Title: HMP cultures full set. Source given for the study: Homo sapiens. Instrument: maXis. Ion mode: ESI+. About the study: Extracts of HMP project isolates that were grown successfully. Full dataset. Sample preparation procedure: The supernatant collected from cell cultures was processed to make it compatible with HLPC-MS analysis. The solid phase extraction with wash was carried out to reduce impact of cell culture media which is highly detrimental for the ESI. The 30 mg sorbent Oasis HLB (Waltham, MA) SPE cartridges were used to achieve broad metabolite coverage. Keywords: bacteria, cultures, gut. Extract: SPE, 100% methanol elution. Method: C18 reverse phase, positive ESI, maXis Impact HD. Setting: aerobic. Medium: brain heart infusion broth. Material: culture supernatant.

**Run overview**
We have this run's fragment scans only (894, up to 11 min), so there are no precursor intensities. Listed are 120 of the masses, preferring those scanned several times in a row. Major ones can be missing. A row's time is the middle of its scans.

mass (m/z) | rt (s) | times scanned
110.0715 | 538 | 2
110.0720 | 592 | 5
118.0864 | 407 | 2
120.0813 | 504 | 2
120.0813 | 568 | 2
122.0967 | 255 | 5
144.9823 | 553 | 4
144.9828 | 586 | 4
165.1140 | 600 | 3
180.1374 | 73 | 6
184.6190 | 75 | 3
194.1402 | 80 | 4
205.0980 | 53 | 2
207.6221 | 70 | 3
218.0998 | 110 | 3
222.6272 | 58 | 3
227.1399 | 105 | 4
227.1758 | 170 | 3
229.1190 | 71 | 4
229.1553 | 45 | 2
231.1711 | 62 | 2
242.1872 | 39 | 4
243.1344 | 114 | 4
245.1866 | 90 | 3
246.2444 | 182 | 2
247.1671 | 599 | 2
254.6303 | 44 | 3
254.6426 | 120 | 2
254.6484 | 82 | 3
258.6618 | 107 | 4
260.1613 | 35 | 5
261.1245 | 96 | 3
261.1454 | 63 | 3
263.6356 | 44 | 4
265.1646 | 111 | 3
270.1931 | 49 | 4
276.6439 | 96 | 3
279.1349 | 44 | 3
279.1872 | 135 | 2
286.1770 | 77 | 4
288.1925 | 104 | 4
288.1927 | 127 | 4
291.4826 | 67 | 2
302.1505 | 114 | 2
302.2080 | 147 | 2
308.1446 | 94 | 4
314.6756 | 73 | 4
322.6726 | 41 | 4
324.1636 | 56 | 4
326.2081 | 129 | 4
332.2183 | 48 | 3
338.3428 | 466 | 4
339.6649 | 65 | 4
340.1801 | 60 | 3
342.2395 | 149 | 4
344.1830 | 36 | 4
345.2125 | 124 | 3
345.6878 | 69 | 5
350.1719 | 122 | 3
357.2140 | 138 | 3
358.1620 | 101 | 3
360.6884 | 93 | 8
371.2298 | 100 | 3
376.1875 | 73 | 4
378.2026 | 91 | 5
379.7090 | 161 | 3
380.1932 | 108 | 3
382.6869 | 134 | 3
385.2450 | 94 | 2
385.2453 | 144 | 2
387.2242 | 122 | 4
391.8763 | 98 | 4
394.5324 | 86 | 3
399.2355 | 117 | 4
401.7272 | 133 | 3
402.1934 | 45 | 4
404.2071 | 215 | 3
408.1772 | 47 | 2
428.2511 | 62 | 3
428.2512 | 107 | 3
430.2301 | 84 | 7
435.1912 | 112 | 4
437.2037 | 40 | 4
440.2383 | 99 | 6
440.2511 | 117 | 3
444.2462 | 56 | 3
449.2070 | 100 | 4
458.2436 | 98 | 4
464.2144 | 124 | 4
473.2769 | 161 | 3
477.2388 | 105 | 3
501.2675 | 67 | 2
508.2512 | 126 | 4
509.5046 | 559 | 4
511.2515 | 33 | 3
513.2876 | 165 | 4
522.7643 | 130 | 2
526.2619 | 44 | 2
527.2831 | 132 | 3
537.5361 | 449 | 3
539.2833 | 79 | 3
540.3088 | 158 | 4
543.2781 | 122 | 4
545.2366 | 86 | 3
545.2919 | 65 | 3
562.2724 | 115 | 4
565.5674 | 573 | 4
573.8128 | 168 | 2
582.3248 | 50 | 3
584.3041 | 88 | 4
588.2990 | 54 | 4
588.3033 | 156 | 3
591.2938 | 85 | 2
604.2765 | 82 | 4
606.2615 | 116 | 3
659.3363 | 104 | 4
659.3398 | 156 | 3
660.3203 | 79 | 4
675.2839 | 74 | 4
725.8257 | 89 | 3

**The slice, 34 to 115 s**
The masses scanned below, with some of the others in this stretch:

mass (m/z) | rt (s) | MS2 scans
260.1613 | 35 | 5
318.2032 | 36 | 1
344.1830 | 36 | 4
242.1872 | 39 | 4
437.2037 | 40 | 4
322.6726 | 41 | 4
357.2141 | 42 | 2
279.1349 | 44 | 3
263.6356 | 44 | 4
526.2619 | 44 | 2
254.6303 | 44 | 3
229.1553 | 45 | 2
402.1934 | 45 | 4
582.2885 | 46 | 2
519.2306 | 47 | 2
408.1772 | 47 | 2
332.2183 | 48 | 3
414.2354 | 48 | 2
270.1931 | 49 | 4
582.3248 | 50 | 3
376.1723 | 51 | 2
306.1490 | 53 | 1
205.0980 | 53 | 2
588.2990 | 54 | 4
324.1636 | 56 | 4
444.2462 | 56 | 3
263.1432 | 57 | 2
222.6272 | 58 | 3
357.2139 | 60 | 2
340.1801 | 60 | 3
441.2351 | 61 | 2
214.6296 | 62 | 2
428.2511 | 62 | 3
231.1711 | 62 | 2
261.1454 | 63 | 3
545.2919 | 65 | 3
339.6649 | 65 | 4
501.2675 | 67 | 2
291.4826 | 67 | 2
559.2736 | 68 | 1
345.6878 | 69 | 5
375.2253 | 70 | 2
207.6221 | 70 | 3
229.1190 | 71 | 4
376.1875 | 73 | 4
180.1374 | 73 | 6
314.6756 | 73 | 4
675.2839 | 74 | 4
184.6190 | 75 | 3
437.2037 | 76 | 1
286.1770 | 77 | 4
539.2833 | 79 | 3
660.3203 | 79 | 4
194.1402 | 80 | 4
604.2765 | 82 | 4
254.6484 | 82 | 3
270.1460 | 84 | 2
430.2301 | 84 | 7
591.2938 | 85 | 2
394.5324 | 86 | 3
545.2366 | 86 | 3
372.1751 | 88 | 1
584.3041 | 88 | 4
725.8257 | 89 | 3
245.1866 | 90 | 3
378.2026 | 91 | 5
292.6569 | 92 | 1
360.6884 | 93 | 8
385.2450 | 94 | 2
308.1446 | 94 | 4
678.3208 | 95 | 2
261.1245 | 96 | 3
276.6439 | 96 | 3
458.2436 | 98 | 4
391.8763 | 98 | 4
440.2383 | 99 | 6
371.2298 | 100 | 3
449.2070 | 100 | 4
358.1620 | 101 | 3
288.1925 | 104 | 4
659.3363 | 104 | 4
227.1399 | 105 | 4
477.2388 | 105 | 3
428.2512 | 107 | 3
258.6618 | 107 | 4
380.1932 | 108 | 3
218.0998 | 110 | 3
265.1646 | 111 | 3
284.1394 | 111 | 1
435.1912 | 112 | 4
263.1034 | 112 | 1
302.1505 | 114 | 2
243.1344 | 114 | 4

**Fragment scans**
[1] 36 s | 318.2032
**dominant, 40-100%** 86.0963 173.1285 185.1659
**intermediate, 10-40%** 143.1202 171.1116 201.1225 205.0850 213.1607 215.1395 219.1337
C14H28N3O5+; most likely C14H27N3O5 as [M+H]+. No structure assigned. Confidence 0.79.
Candidates for C14H27N3O5 [M+H]+, with the chance of each: Val-Leu-Ser, CC(C)CC(NC(=O)C(N)C(C)C)C(=O)NC(CO)C(=O)O (9%); Val-Ile-Ser, CCC(C)C(NC(=O)C(N)C(C)C)C(=O)NC(CO)C(=O)O (8%); Leu-Val-Ser, CC(C)CC(N)C(=O)NC(C(=O)NC(CO)C(=O)O)C(C)C (6%); Ser-Ile-Val, CCC(C)C(NC(=O)C(N)CO)C(=O)NC(C(=O)O)C(C)C (6%); Leu-Ser-Val, CC(C)CC(N)C(=O)NC(CO)C(=O)NC(C(=O)O)C(C)C (5%); not listed (66%)
Peak formulas, by exact mass: m/z 219.1337 C9H19N2O4+ (loss of C5H9NO); m/z 215.1395 C10H19N2O3+; m/z 213.1607 C11H21N2O2+; m/z 201.1225 C9H17N2O3+; m/z 173.1285 C8H17N2O2+; m/z 171.1116 C8H15N2O2+; m/z 86.0963 C5H12N+

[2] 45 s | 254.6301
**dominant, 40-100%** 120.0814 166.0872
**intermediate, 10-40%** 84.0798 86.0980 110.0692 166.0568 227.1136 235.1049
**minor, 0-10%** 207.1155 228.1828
Not annotated.

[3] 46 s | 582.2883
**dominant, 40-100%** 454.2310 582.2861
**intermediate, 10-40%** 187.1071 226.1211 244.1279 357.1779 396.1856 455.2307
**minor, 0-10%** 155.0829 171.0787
C25H40N7O9+; most likely C25H39N7O9 as [M+H]+. No structure assigned. Confidence 0.73.
Candidates for C25H39N7O9 [M+H]+, with the chance of each: CC(N)C(=O)NCC(=O)N1CCCC1C(=O)N1CC(O)CC1C(=O)NCC(=O)N1CCCC1C(=O)NC(C)C(=O)O (in silico) (16%); not listed (84%)
Peak formulas, by exact mass: m/z 582.2861 C25H40N7O9+ precursor; m/z 226.1211 C15H16NO+; m/z 187.1071 C8H15N2O3+

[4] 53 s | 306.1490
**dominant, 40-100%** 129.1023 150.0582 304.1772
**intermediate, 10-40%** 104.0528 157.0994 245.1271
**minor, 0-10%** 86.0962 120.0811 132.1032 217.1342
By mass alone: 120.0811 C8H10N+, 86.0962 C5H12N+.

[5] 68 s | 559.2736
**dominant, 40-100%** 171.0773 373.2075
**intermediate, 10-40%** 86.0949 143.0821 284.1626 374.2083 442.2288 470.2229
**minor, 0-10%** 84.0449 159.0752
C23H39N6O10+; most likely C23H38N6O10 as [M+H]+. No structure assigned. This scan alone may not settle the call. Confidence 0.86.
Peak formulas, by exact mass: m/z 470.2229 C20H32N5O8+ (loss of C3H7NO2); m/z 442.2288 C19H32N5O7+; m/z 284.1626 C18H22NO2+; m/z 171.0773 C10H9N3+•; m/z 159.0752 C6H11N2O3+; m/z 143.0821 C6H11N2O2+; m/z 84.0449 C4H6NO+

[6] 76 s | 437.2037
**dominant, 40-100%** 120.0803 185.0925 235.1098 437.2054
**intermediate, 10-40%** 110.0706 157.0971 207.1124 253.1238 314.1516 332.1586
By mass alone: 120.0803 C8H10N+. Commonly read as 120.0803 (phenylalanine immonium), though other structures fit.

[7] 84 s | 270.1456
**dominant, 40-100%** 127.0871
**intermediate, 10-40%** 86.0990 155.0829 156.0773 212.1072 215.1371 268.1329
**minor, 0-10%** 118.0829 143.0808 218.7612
C12H20N3O4+; most likely C12H19N3O4 as [M+H]+. No structure assigned. This scan alone may not settle the call. Confidence 0.74.
Peak formulas, by exact mass: m/z 215.1371 C10H19N2O3+ (loss of C2HNO); m/z 143.0808 C6H11N2O2+; m/z 127.0871 C6H11N2O+

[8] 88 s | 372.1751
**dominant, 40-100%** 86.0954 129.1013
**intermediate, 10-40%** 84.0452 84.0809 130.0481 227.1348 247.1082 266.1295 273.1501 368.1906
By mass alone: 86.0954 C5H12N+, 84.0809 C5H10N+, 84.0452 C4H6NO+. Commonly read as 86.0954 (leucine or isoleucine immonium), 84.0809 (lysine or pipecolate immonium), 84.0452 (glutamate or glutamine fragment), though other structures fit.

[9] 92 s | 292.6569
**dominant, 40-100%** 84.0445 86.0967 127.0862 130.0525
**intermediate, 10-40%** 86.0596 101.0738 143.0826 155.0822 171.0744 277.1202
By mass alone: 86.0967 C5H12N+, 86.0596 C4H8NO+, 84.0445 C4H6NO+. Commonly read as 86.0967 (leucine or isoleucine immonium), 84.0445 (glutamate or glutamine fragment), though other structures fit.

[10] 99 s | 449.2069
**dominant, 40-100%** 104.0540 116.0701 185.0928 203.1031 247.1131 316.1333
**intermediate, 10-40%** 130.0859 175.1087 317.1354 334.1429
Composition C18H33N4O7S+; not identified further. Confidence 1.00. Class: Carboxylic acids and derivatives.
Peak formulas, by exact mass: m/z 334.1429 C13H24N3O5S+; m/z 247.1131 C15H19OS+; m/z 203.1031 C8H15N2O4+; m/z 185.0928 C8H13N2O3+; m/z 175.1087 C10H13N3+•; m/z 130.0859 C6H12NO2+; m/z 116.0701 C5H10NO2+

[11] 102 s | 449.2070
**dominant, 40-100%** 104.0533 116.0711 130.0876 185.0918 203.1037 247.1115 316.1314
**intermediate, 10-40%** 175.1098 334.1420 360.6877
[M+H]+ of C18H32N4O7S; a weak lead is CSCCC(NC(=O)C(NC(=O)C(N)C(C)O)C(C)O)C(=O)N1CCCC1C(=O)O or something close to it. Confidence 0.53. Class: Carboxylic acids and derivatives.
Peak formulas, by exact mass: m/z 334.1420 C13H24N3O5S+; m/z 316.1314 C13H22N3O4S+; m/z 247.1115 C10H19N2O3S+; m/z 203.1037 C11H13N3O+•; m/z 185.0918 C8H13N2O3+; m/z 175.1098 C10H13N3+•; m/z 116.0711 C5H10NO2+; m/z 104.0533 C4H10NS+

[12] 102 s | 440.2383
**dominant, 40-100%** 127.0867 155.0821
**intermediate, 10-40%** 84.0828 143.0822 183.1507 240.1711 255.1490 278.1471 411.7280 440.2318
Not annotated.

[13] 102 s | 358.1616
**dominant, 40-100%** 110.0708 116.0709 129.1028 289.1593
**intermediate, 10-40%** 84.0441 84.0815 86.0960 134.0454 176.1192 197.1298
Ion formula probably C15H24N3O7+. This scan alone may not settle the call. Confidence 0.90.
Peak formulas, by exact mass: m/z 176.1192 C12H16O+•; m/z 134.0454 C4H8NO4+; m/z 129.1028 C6H13N2O+; m/z 116.0709 C5H10NO2+; m/z 110.0708 C5H8N3+; m/z 86.0960 C5H12N+; m/z 84.0815 C5H10N+; m/z 84.0441 C4H6NO+

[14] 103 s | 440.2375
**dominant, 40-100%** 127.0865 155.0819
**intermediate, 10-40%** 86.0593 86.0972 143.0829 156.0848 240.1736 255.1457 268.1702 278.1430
By mass alone: 86.0972 C5H12N+, 86.0593 C4H8NO+. Commonly read as 86.0972 (leucine or isoleucine immonium), though other structures fit.

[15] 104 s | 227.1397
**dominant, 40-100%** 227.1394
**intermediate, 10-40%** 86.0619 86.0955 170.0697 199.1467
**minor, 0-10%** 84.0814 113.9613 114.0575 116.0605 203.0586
C11H19N2O3+; most likely C11H18N2O3 as [M+H]+. No structure assigned.

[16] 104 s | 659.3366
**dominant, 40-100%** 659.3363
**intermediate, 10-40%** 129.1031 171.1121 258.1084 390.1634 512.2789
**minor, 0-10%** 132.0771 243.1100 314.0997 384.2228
C27H47N8O11+; most likely C27H46N8O11 as [M+H]+. No structure assigned. Confidence 0.87. Class: Polypeptides. This scan alone may not settle the call.
Peak formulas, by exact mass: m/z 659.3363 C27H47N8O11+ precursor; m/z 171.1121 C8H15N2O2+; m/z 132.0771 C4H10N3O2+

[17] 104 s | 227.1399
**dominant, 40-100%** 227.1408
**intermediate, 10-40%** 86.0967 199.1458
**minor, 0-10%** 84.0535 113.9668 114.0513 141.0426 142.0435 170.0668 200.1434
Precursor loses CO to 199.1458. By mass alone: 86.0967 C5H12N+. Commonly read as 86.0967 (leucine or isoleucine immonium), though other structures fit.

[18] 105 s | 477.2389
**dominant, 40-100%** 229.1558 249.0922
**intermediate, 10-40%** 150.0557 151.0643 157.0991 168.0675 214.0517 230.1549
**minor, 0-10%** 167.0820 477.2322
C20H37N4O7S+; most likely C20H36N4O7S as [M+H]+. No structure assigned. Confidence 0.89. Class: Polypeptides.
Candidates for C20H36N4O7S [M+H]+, with the chance of each: CCC(C)C(NC(=O)C1CCCN1C(=O)C(CCS(C)=O)NC(=O)C(N)C(C)O)C(=O)O (in silico) (8%); CC(C)CC(NC(=O)C1CCCN1C(=O)C(CCS(C)=O)NC(=O)C(N)C(C)O)C(=O)O (in silico) (3%); not listed (89%)
Peak formulas, by exact mass: m/z 477.2322 C20H37N4O7S+ precursor; m/z 214.0517 C9H12NO3S+; m/z 167.0820 C8H11N2O2+; m/z 150.0557 C8H8NO2+

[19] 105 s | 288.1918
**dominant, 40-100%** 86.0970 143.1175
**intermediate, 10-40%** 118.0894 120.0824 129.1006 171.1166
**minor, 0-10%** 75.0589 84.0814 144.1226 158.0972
C13H26N3O4+; most likely C13H25N3O4 as [M+H]+. No structure assigned. This scan alone may not settle the call. Confidence 0.79.
Candidates for C13H25N3O4 [M+H]+, with the chance of each: Leu-Gly-Val, CC(C)CC(N)C(=O)NCC(=O)NC(C(=O)O)C(C)C (14%); Gly-Ile-Val, CCC(C)C(NC(=O)CN)C(=O)NC(C(=O)O)C(C)C (13%); Gly-Leu-Val, CC(C)CC(NC(=O)CN)C(=O)NC(C(=O)O)C(C)C (10%); Ala-Val-Val, CC(N)C(=O)NC(C(=O)NC(C(=O)O)C(C)C)C(C)C (5%); not listed (58%)
Peak formulas, by exact mass: m/z 158.0972 C11H12N+; m/z 143.1175 C7H15N2O+; m/z 86.0970 C5H12N+; m/z 84.0814 C5H10N+

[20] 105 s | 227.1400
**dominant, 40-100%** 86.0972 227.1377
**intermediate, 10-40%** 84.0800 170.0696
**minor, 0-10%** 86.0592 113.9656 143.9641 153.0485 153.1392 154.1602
Composition C11H19N2O3+; not identified further. This scan alone may not settle the call.

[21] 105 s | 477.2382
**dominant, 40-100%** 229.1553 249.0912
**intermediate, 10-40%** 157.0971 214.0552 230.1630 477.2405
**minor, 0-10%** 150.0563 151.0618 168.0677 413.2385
C20H37N4O7S+; most likely C20H36N4O7S as [M+H]+. No structure assigned. Confidence 0.88. Class: Polypeptides.
Candidates for C20H36N4O7S [M+H]+, with the chance of each: CCC(C)C(NC(=O)C1CCCN1C(=O)C(CCS(C)=O)NC(=O)C(N)C(C)O)C(=O)O (in silico) (8%); CC(C)CC(NC(=O)C1CCCN1C(=O)C(CCS(C)=O)NC(=O)C(N)C(C)O)C(=O)O (in silico) (3%); not listed (89%)
Peak formulas, by exact mass: m/z 477.2405 C20H37N4O7S+ precursor; m/z 230.1630 C14H20N3+; m/z 229.1553 C11H21N2O3+; m/z 157.0971 C7H13N2O2+; m/z 151.0618 C6H7N4O+

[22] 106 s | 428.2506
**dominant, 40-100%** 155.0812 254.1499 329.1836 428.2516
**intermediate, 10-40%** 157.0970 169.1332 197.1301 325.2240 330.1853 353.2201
Likely CC(C)C(N)C(=O)N1CCCC1C(=O)NCC(=O)NC(C(=O)NCC(=O)O)C(C)C or a close isomer (C19H33N5O6, [M+H]+). Confidence 0.75. Class: Polypeptides.
Peak formulas, by exact mass: m/z 428.2516 C19H34N5O6+ precursor; m/z 254.1499 C12H20N3O3+; m/z 169.1332 C9H17N2O+; m/z 157.0970 C7H13N2O2+; m/z 155.0812 C7H11N2O2+

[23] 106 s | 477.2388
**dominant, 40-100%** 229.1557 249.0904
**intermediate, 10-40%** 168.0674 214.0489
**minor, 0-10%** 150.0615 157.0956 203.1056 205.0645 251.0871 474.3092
C20H37N4O7S+; most likely C20H36N4O7S as [M+H]+. No structure assigned. Confidence 0.86. Class: Polypeptides. This scan alone may not settle the call.
Candidates for C20H36N4O7S [M+H]+, with the chance of each: CCC(C)C(NC(=O)C1CCCN1C(=O)C(CCS(C)=O)NC(=O)C(N)C(C)O)C(=O)O (in silico) (7%); CC(C)CC(NC(=O)C1CCCN1C(=O)C(CCS(C)=O)NC(=O)C(N)C(C)O)C(=O)O (in silico) (3%); not listed (90%)
Peak formulas, by exact mass: m/z 229.1557 C11H21N2O3+; m/z 203.1056 C13H15O2+; m/z 157.0956 C7H13N2O2+

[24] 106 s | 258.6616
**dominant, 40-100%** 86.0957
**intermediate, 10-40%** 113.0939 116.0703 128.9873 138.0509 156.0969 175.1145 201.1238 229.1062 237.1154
No confident match or formula.

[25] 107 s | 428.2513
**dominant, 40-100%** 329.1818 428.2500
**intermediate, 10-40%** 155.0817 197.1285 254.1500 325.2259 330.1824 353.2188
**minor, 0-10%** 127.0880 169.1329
Likely CC(C)C(N)C(=O)N1CCCC1C(=O)NCC(=O)NC(C(=O)NCC(=O)O)C(C)C or a close isomer (C19H33N5O6, [M+H]+). Confidence 0.74. Class: Polypeptides.
Peak formulas, by exact mass: m/z 428.2500 C19H34N5O6+ precursor; m/z 353.2188 C17H29N4O4+ (loss of C2H5NO2); m/z 329.1818 C14H25N4O5+ (loss of C5H9NO); m/z 254.1500 C12H20N3O3+; m/z 197.1285 C10H17N2O2+; m/z 169.1329 C9H17N2O+; m/z 155.0817 C7H11N2O2+

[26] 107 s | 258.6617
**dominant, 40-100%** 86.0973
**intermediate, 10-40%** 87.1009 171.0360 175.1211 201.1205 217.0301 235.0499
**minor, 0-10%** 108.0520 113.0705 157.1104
No confident match or formula.

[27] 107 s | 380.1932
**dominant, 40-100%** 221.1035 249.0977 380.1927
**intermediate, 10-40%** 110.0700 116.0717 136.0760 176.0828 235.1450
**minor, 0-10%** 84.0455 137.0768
C17H26N5O5+; most likely C17H25N5O5 as [M+H]+. No structure assigned. Confidence 0.73. Class: Polypeptides.
Peak formulas, by exact mass: m/z 380.1927 C17H26N5O5+ precursor; m/z 249.0977 C11H13N4O3+; m/z 235.1450 C13H19N2O2+; m/z 221.1035 C10H13N4O2+; m/z 176.0828 C11H12O2+•; m/z 136.0760 C8H10NO+; m/z 110.0700 C5H8N3+

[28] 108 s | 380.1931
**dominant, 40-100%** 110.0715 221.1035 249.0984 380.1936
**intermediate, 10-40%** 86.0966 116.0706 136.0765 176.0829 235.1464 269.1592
C17H26N5O5+; most likely C17H25N5O5 as [M+H]+. No structure assigned. Confidence 0.72. Class: Polypeptides.
Peak formulas, by exact mass: m/z 380.1936 C17H26N5O5+ precursor; m/z 269.1592 C12H21N4O3+; m/z 249.0984 C11H13N4O3+; m/z 221.1035 C10H13N4O2+; m/z 176.0829 C11H12O2+•; m/z 136.0765 C8H10NO+; m/z 116.0706 C5H10NO2+; m/z 110.0715 C5H8N3+; m/z 86.0966 C5H12N+

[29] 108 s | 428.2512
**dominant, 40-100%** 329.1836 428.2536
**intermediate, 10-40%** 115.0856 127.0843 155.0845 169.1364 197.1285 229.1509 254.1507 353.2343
By mass alone: 115.0856 C5H11N2O+.

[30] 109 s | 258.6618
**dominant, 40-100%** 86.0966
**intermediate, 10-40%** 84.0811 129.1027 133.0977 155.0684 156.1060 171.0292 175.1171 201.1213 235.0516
Unknown.

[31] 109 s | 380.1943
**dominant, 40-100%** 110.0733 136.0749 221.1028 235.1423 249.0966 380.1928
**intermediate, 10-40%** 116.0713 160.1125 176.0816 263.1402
C17H26N5O5+; most likely C17H25N5O5 as [M+H]+. No structure assigned. Confidence 0.72. Class: Polypeptides.
Peak formulas, by exact mass: m/z 380.1928 C17H26N5O5+ precursor; m/z 263.1402 C14H19N2O3+; m/z 249.0966 C11H13N4O3+; m/z 221.1028 C10H13N4O2+; m/z 176.0816 C9H10N3O+; m/z 160.1125 C11H14N+; m/z 136.0749 C8H10NO+; m/z 116.0713 C5H10NO2+

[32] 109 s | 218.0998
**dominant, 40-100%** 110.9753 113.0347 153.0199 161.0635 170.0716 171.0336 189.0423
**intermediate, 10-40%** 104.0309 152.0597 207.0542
Unknown.

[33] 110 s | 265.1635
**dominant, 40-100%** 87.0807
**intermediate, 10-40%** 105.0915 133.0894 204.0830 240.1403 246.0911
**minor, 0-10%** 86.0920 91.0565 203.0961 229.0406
Ion formula probably C12H25O6+. Confidence 0.66.
Candidates for C12H24O6 [M+H]+, with the chance of each: 18-Crown-6, C1COCCOCCOCCOCCOCCO1 (31%); not listed (69%)
Peak formulas, by exact mass: m/z 105.0915 C5H13O2+; m/z 87.0807 C5H11O+

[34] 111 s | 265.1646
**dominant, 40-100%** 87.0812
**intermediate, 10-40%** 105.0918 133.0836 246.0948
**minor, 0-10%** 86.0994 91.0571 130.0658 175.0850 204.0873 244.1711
Ion formula probably C12H25O6+. This scan alone may not settle the call. Confidence 0.83.
Candidates for C12H24O6 [M+H]+, with the chance of each: 18-Crown-6, C1COCCOCCOCCOCCOCCO1 (17%); 2-ethoxy-2-(4-methoxybutoxy)-2-propoxyacetic acid, CCCOC(OCC)(OCCCCOC)C(=O)O (3%); not listed (80%)
Peak formulas, by exact mass: m/z 105.0918 C5H13O2+; m/z 87.0812 C5H11O+

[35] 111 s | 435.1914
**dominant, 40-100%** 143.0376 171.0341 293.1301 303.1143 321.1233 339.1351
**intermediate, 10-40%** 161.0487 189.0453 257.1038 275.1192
Unknown.

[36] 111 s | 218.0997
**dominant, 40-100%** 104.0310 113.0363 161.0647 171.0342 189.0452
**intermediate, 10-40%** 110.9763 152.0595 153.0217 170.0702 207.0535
Unassigned.

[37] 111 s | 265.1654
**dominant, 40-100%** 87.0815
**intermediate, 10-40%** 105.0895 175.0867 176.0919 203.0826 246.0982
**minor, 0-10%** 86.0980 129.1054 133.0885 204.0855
Ion formula probably C12H25O6+. This scan alone may not settle the call.

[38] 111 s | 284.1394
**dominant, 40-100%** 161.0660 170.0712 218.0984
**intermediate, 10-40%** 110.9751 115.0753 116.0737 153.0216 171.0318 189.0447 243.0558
Ion formula probably C16H18N3O2+. Another ion of the same compound would help confirm this.

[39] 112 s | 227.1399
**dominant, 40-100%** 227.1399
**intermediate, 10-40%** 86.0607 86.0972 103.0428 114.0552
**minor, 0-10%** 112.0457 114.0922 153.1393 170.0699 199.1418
Likely cyclo(L-Leu-L-4-Hyp), CC(C)CC1NC(=O)C2CC(O)CN2C1=O or a close isomer (C11H18N2O3, [M+H]+). Confidence 0.72. Class: Carboxylic acids and derivatives. This scan alone may not settle the call.
Candidates for C11H18N2O3 [M+H]+, with the chance of each: cyclo(L-Leu-L-4-Hyp), CC(C)CC1NC(=O)C2CC(O)CN2C1=O (44%); CCC(C)C1NC(=O)C2CC(O)CN2C1=O (4%); CC(C)CC1NC(=O)C2C(O)CCN2C1=O (4%); not listed (48%)
Peak formulas, by exact mass: m/z 227.1399 C11H19N2O3+ precursor; m/z 153.1393 C9H17N2+ (loss of C2H2O3); m/z 114.0922 C6H12NO+; m/z 114.0552 C5H8NO2+; m/z 86.0972 C5H12N+; m/z 86.0607 C4H8NO+

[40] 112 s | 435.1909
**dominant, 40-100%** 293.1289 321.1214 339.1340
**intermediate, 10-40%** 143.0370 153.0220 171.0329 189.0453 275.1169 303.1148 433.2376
Unassigned.

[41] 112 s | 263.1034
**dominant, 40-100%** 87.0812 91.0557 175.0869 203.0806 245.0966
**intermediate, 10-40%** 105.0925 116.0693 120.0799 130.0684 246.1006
C13H15N2O4+; most likely C13H14N2O4 as [M+H]+. No structure assigned.

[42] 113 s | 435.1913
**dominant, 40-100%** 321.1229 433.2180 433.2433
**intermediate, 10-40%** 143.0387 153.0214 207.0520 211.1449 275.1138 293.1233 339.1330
Not annotated.

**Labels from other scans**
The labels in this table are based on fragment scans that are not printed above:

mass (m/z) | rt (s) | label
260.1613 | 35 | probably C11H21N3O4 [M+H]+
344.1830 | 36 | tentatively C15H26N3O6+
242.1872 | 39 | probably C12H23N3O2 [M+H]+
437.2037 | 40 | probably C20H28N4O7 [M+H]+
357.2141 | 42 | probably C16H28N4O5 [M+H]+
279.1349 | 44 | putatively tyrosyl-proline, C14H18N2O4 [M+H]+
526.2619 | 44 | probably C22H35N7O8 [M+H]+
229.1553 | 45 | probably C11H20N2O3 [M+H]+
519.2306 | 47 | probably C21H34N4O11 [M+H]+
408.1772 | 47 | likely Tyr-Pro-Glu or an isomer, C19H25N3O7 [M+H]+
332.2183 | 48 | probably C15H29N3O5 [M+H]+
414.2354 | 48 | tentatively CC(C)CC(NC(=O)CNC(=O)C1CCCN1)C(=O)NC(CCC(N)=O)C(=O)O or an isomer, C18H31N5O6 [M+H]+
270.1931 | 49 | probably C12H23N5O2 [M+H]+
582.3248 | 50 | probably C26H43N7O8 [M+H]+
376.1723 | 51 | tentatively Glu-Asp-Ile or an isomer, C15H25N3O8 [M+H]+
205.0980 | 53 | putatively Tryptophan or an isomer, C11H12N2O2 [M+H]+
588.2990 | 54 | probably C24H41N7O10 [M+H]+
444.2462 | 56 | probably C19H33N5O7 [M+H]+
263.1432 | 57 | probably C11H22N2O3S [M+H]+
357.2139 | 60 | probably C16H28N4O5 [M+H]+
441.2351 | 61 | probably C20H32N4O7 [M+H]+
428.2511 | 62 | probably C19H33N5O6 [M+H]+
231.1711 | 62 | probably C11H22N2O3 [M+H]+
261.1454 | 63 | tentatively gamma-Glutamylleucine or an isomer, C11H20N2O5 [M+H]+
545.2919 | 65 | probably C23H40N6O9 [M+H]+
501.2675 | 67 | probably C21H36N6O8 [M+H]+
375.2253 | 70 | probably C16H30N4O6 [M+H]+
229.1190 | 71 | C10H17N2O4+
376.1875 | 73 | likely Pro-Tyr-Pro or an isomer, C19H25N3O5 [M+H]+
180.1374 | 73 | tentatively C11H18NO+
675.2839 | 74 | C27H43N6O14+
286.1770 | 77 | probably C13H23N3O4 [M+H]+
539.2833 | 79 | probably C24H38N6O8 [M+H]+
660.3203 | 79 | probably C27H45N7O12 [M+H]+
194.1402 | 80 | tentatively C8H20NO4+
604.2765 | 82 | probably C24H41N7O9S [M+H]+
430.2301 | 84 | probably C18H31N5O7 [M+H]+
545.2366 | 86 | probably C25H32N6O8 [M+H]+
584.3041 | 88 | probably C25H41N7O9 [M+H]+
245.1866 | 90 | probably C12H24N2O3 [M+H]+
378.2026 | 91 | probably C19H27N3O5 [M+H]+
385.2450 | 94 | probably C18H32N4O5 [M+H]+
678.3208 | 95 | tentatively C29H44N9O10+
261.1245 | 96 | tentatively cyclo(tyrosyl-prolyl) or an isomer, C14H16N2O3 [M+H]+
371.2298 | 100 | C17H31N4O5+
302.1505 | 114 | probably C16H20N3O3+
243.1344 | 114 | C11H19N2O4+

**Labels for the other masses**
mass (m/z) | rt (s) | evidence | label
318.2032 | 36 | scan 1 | probably C14H27N3O5 [M+H]+
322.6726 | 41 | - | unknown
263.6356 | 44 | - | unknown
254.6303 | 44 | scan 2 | unknown
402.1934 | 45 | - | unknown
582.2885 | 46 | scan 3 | probably C25H39N7O9 [M+H]+
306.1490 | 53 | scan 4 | unknown
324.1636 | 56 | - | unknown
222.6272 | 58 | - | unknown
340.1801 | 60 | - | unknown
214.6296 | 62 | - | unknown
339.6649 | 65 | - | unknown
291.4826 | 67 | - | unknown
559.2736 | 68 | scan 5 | probably C23H38N6O10 [M+H]+
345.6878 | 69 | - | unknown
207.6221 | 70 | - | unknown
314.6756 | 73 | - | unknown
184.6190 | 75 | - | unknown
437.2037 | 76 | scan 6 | unknown
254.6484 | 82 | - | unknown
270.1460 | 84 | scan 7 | probably C12H19N3O4 [M+H]+
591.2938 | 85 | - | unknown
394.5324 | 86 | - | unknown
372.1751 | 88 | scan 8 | unknown
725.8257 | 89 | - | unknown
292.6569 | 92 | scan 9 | unknown
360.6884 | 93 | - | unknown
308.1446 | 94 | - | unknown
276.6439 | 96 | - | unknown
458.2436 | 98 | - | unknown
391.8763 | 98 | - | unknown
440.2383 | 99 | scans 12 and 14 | unknown
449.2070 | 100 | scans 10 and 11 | tentatively CSCCC(NC(=O)C(NC(=O)C(N)C(C)O)C(C)O)C(=O)N1CCCC1C(=O)O or an isomer, C18H32N4O7S [M+H]+
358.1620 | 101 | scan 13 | tentatively C15H24N3O7+
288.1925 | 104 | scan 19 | probably C13H25N3O4 [M+H]+
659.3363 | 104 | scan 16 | probably C27H46N8O11 [M+H]+
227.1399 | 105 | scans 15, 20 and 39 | likely cyclo(L-Leu-L-4-Hyp) or an isomer, C11H18N2O3 [M+H]+
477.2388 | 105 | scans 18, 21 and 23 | probably C20H36N4O7S [M+H]+
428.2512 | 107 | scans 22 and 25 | likely CC(C)C(N)C(=O)N1CCCC1C(=O)NCC(=O)NC(C(=O)NCC(=O)O)C(C)C or an isomer, C19H33N5O6 [M+H]+
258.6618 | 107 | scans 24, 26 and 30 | unknown
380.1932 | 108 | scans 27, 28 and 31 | probably C17H25N5O5 [M+H]+
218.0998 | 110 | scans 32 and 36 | unknown
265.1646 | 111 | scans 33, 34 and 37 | tentatively C12H25O6+
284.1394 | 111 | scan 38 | tentatively C16H18N3O2+
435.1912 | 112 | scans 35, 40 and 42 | unknown
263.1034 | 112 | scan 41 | probably C13H14N2O4 [M+H]+